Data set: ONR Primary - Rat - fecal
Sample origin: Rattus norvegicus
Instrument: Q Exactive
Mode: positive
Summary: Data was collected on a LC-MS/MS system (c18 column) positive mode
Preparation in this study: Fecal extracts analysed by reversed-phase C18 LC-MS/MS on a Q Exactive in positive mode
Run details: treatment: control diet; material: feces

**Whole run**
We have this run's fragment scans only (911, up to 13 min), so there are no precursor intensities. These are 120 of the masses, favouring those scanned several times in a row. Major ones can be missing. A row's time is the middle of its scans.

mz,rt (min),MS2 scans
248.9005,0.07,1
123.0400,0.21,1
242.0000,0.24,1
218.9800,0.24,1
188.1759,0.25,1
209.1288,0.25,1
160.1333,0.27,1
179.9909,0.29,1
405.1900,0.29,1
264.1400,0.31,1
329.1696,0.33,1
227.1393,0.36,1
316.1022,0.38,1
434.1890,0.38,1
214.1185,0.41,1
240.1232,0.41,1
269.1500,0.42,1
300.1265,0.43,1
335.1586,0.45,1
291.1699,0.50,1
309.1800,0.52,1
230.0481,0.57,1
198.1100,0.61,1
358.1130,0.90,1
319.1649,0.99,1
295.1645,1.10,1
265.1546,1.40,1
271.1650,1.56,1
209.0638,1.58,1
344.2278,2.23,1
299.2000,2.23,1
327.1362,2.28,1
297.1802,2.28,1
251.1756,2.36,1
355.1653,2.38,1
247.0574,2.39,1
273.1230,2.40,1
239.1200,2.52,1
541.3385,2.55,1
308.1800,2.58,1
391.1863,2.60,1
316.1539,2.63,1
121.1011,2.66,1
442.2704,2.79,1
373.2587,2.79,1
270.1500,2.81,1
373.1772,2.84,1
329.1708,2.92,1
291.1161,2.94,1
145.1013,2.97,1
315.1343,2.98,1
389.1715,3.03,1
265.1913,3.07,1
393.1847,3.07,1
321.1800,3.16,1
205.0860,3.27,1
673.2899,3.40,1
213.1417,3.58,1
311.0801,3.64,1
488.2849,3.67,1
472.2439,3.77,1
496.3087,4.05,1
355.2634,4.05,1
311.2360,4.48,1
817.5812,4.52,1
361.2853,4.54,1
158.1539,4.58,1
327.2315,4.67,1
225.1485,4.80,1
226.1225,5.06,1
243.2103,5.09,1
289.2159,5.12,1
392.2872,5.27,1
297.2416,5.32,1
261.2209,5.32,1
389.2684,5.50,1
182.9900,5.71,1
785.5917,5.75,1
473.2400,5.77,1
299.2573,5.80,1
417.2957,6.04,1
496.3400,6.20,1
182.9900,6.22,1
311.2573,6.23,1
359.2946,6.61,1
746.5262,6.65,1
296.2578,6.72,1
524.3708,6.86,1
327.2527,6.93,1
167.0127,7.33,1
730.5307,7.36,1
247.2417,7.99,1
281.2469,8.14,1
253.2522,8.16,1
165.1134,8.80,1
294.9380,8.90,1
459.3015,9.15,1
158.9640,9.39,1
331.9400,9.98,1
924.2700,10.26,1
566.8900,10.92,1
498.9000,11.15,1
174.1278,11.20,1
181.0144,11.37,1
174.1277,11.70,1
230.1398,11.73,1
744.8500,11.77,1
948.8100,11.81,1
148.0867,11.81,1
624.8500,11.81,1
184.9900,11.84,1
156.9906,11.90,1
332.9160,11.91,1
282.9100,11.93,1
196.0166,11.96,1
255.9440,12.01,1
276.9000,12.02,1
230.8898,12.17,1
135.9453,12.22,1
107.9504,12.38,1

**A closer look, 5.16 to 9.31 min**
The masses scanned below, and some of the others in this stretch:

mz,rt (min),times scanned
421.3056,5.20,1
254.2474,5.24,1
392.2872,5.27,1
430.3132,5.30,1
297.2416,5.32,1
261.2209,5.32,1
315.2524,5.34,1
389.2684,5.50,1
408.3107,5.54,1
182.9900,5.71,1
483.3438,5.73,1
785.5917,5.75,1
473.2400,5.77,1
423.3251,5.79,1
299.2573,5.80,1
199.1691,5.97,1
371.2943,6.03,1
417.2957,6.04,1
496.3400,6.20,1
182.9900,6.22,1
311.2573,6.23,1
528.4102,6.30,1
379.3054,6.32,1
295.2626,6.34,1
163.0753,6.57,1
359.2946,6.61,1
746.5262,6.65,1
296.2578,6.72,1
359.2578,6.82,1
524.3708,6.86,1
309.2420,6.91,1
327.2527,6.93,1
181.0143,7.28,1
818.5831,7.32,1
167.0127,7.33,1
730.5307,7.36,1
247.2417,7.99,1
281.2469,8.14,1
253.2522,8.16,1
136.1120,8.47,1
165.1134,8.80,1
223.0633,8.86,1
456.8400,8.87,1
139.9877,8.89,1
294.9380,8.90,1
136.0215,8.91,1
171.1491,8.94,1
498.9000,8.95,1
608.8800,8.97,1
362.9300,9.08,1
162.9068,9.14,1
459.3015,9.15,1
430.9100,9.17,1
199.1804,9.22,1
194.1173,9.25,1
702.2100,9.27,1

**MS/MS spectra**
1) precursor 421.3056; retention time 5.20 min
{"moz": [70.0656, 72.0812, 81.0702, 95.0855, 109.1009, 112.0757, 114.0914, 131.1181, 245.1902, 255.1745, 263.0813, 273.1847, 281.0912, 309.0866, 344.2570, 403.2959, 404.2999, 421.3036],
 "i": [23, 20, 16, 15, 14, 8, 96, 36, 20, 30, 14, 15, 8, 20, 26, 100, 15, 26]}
Ion formula probably C24H41N2O4+.
Fragment ions: 70.0656: C4H8N+ | 72.0812: C4H10N+ | 81.0702: C6H9+ | 95.0855: C7H11+ | 109.1009: C8H13+ | 112.0757: C6H10NO+ | 114.0914: C6H12NO+ | 131.1181: C6H15N2O+ | 245.1902: C17H25O+ | 273.1847: C18H25O2+ | 344.2570: C22H34NO2+ loss of C2H7NO2 | 403.2959: C24H39N2O3+ loss of H2O | 421.3036: C24H41N2O4+ (precursor)

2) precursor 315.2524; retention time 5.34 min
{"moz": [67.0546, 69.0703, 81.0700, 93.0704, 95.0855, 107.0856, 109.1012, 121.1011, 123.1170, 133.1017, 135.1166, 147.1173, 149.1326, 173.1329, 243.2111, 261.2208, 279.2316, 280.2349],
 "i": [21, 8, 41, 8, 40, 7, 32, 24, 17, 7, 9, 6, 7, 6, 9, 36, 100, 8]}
The ion is C18H35O4+.
Fragment ions: 67.0546: C5H7+ | 69.0703: C5H9+ | 81.0700: C6H9+ | 93.0704: C7H9+ | 95.0855: C7H11+ | 107.0856: C8H11+ | 109.1012: C8H13+ | 121.1011: C9H13+ | 123.1170: C9H15+ | 133.1017: C10H13+ | 135.1166: C10H15+ | 147.1173: C11H15+ | 149.1326: C11H17+ | 173.1329: C13H17+ | 243.2111: C18H27+ | 261.2208: C18H29O+ loss of 3 H2O | 279.2316: C18H31O2+ loss of 2 H2O

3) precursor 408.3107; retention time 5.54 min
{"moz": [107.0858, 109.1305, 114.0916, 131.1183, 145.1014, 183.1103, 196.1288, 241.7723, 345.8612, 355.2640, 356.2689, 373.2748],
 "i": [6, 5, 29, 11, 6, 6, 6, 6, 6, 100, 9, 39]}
The ion is C24H42NO4+.
Fragment ions: 107.0858: C8H11+ | 145.1014: C11H13+ | 355.2640: C24H35O2+ loss of 2 H2O + NH3 | 373.2748: C24H37O3+ loss of H2O + NH3

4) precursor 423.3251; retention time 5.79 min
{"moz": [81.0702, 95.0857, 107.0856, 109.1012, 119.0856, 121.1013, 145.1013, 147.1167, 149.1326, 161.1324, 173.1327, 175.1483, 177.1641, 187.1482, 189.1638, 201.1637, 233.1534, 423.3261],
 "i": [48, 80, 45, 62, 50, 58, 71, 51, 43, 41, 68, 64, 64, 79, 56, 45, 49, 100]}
The ion is C29H43O2+.
Fragment ions: 81.0702: C6H9+ | 95.0857: C7H11+ | 107.0856: C8H11+ | 109.1012: C8H13+ | 119.0856: C9H11+ | 121.1013: C9H13+ | 145.1013: C11H13+ | 147.1167: C11H15+ | 149.1326: C11H17+ | 161.1324: C12H17+ | 173.1327: C13H17+ | 175.1483: C13H19+ | 177.1641: C13H21+ | 187.1482: C14H19+ | 189.1638: C14H21+ | 201.1637: C15H21+ | 233.1534: C15H21O2+ | 423.3261: C29H43O2+ (precursor)

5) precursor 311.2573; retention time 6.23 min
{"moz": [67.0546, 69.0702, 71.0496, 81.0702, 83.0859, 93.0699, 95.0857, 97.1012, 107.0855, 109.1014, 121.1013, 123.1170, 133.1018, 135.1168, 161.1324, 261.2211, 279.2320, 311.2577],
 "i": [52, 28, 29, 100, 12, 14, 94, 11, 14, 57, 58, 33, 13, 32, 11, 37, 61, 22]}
The ion is C19H35O3+.
Fragment ions: 67.0546: C5H7+ | 69.0702: C5H9+ | 71.0496: C4H7O+ | 81.0702: C6H9+ | 83.0859: C6H11+ | 93.0699: C7H9+ | 95.0857: C7H11+ | 97.1012: C7H13+ | 107.0855: C8H11+ | 109.1014: C8H13+ | 121.1013: C9H13+ | 123.1170: C9H15+ | 133.1018: C10H13+ | 135.1168: C10H15+ | 161.1324: C12H17+ | 261.2211: C18H29O+ | 279.2320: C18H31O2+ loss of CH4O | 311.2577: C19H35O3+ (precursor)

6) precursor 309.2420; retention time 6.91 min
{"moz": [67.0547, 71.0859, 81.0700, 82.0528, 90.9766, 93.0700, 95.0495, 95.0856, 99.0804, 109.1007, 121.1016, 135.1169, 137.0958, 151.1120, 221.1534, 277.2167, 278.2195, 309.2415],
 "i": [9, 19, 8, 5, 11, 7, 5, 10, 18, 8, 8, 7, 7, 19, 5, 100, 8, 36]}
The ion is C19H33O3+.
Fragment ions: 67.0547: C5H7+ | 71.0859: C5H11+ | 81.0700: C6H9+ | 93.0700: C7H9+ | 95.0495: C6H7O+ | 95.0856: C7H11+ | 99.0804: C6H11O+ | 109.1007: C8H13+ | 121.1016: C9H13+ | 135.1169: C10H15+ | 137.0958: C9H13O+ | 151.1120: C10H15O+ | 221.1534: C14H21O2+ loss of C5H12O | 277.2167: C18H29O2+ loss of CH4O | 309.2415: C19H33O3+ (precursor)

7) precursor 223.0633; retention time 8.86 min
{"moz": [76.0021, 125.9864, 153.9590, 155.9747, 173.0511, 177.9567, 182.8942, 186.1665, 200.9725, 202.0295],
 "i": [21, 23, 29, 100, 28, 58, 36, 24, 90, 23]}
Reads as metal adduct ion.

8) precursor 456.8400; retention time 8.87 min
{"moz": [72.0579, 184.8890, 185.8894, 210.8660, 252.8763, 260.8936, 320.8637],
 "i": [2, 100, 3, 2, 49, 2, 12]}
Reads as inorganic or metal-containing ion.

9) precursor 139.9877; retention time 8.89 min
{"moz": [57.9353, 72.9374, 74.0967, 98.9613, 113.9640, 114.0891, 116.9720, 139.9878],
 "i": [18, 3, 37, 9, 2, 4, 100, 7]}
Reads as inorganic or metal-containing ion. This scan alone may not settle the call.

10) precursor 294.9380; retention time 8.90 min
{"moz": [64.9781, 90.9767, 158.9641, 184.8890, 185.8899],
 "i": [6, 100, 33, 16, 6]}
Reads as salt cluster ion.

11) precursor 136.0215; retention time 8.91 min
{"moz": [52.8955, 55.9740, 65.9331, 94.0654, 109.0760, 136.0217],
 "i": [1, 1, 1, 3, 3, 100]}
Ion formula probably C7H6NS+.

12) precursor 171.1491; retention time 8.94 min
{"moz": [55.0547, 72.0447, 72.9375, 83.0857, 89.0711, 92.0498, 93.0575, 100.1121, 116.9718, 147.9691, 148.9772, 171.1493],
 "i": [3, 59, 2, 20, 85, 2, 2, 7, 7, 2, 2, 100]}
Tentatively 3-Cyclohexyl-1,1-dimethylurea, CN(C)C(=O)NC1CCCCC1 (C9H18N2O, [M+H]+).
Candidates for C9H18N2O [M+H]+, with the chance of each: 3-Cyclohexyl-1,1-dimethylurea, CN(C)C(=O)NC1CCCCC1, p=59% | other, p=41%
Fragment ions: 72.0447: C3H6NO+ loss of C6H13N | 83.0857: C6H11+ loss of C3H8N2O | 89.0711: C3H9N2O+ loss of C6H10 | 100.1121: C6H14N+ loss of C3H5NO | 171.1493: C9H19N2O+ (precursor)

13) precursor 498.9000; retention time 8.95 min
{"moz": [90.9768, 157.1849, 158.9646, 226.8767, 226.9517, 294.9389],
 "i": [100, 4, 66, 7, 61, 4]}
Reads as salt cluster ion.

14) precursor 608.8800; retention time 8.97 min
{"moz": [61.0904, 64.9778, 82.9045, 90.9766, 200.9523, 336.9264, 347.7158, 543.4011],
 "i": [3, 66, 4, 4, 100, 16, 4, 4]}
Reads as inorganic or metal-containing ion.

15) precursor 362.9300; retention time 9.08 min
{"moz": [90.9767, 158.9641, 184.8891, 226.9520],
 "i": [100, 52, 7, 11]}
Reads as salt cluster ion.

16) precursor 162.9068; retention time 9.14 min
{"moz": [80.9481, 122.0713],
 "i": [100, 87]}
Reads as inorganic or metal-containing ion. This scan alone may not settle the call.

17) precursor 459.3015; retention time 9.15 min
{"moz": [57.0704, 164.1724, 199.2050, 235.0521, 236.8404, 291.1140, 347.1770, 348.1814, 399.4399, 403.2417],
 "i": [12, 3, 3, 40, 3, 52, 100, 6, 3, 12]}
C28H44O3P+; most likely C28H43O3P as [M+H]+. No structure assigned. Class: Benzene and substituted derivatives.
Candidates for C28H43O3P [M+H]+, with the chance of each: bis(2,4-ditert-butylphenyl) hydrogen phosphite, CC(C)(C)c1ccc(OP(O)Oc2ccc(C(C)(C)C)cc2C(C)(C)C)c(C(C)(C)C)c1, p=49% | bis(3,5-ditert-butylphenyl) hydrogen phosphite, CC(C)(C)c1cc(OP(O)Oc2cc(C(C)(C)C)cc(C(C)(C)C)c2)cc(C(C)(C)C)c1, p=3% | bis(3,4-ditert-butylphenyl) hydrogen phosphite, CC(C)(C)c1ccc(OP(O)Oc2ccc(C(C)(C)C)c(C(C)(C)C)c2)cc1C(C)(C)C, p=3% | other, p=45%
Fragment ions: 57.0704: C4H9+ | 235.0521: C12H12O3P+ | 291.1140: C16H20O3P+ | 347.1770: C20H28O3P+ | 403.2417: C24H36O3P+ loss of C4H8

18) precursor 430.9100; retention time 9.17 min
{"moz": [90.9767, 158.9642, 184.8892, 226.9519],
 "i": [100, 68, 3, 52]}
Reads as salt cluster ion.

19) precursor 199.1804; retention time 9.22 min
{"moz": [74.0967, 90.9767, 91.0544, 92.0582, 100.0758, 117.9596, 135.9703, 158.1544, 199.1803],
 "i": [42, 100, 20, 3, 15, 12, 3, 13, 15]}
Ion formula probably C11H23N2O+. Some main peaks are unassigned, so the spectrum may be mixed.

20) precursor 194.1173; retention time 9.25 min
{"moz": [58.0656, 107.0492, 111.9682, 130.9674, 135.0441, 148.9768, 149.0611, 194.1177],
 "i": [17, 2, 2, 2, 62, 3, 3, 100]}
Tentatively (4-carboxyphenyl)methyl-trimethylazanium, C[N+](C)(C)Cc1ccc(C(=O)O)cc1 or a related isomer (C11H16NO2, [M]+).
Candidates for C11H16NO2 [M]+, with the chance of each: (4-carboxyphenyl)methyl-trimethylazanium, C[N+](C)(C)Cc1ccc(C(=O)O)cc1, p=35% | (3-carboxyphenyl)methyl-trimethylazanium, C[N+](C)(C)Cc1cccc(C(=O)O)c1, p=6% | other, p=59%
Fragment ions: 58.0656: C3H8N+ | 135.0441: C8H7O2+ loss of C3H9N | 194.1177: C11H16NO2+ (precursor)

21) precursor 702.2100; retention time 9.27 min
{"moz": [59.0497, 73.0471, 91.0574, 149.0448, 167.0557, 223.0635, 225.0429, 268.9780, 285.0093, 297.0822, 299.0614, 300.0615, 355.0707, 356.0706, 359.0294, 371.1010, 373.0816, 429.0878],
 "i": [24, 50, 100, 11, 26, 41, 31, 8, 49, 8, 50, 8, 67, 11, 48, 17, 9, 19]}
Reads as siloxane background ion.

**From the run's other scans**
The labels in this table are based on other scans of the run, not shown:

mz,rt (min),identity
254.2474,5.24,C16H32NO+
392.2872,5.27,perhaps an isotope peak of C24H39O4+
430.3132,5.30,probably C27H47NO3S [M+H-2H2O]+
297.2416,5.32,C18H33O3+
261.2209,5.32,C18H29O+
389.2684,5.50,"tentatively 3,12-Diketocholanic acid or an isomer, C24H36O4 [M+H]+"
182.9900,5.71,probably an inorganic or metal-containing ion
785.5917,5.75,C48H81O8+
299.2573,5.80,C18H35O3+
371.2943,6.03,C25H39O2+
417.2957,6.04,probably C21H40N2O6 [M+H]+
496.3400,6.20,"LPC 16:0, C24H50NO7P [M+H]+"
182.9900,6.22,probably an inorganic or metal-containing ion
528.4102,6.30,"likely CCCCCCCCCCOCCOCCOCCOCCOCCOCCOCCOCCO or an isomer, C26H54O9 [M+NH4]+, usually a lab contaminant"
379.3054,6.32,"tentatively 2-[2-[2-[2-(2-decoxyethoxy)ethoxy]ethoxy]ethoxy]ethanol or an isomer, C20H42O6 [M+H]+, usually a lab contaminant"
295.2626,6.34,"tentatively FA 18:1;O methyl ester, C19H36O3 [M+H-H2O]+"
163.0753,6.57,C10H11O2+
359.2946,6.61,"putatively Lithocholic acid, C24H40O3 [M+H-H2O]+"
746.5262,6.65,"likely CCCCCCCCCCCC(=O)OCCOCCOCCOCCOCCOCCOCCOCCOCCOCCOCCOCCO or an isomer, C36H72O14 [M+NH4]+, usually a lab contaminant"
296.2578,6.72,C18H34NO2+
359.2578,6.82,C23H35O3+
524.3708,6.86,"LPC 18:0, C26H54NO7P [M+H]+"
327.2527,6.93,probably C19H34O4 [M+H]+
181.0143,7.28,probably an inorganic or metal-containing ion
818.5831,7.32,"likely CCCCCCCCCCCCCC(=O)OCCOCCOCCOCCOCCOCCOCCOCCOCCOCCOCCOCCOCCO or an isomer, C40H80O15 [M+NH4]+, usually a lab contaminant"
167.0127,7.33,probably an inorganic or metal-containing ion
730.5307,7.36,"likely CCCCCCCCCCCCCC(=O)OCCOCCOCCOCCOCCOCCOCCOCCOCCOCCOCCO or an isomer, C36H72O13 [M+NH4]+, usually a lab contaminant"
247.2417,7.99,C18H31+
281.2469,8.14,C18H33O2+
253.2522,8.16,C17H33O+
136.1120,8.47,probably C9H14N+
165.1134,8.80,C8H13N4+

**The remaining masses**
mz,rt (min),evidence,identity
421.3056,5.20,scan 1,tentatively C24H41N2O4+
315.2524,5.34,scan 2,C18H35O4+
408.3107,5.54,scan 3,C24H42NO4+
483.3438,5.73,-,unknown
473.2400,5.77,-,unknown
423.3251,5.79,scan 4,C29H43O2+
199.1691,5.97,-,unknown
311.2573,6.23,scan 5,C19H35O3+
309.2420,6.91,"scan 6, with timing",probably [M+H-H2O]+ of the molecule that gives 327.2527 (C19H34O4)
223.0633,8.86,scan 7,probably a metal adduct ion
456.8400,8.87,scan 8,probably an inorganic or metal-containing ion
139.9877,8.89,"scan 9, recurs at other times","probably an inorganic or metal-containing ion (perhaps background, or a peak's tail)"
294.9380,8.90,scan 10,probably a salt cluster ion
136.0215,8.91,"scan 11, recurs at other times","tentatively C7H6NS+ (perhaps background, or a peak's tail)"
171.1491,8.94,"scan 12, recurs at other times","tentatively 3-Cyclohexyl-1,1-dimethylurea, C9H18N2O [M+H]+ (perhaps background, or a peak's tail)"
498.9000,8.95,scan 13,probably a salt cluster ion
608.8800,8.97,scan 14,probably an inorganic or metal-containing ion
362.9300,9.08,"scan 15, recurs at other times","probably a salt cluster ion (perhaps background, or a peak's tail)"
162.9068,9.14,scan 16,probably an inorganic or metal-containing ion
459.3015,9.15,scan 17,probably C28H43O3P [M+H]+
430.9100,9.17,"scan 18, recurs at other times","probably a salt cluster ion (perhaps background, or a peak's tail)"
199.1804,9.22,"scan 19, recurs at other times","tentatively C11H23N2O+ (the spectrum may be mixed) (perhaps background, or a peak's tail)"
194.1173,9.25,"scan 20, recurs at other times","tentatively (4-carboxyphenyl)methyl-trimethylazanium or an isomer, C11H16NO2 [M]+, usually a lab contaminant (perhaps background, or a peak's tail)"
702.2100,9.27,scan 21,probably a siloxane background ion

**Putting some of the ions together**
- At 6.93 min, 2 masses probably come from one molecule, C19H34O4: 327.2527 [M+H]+ and 309.2420 [M+H-H2O]+.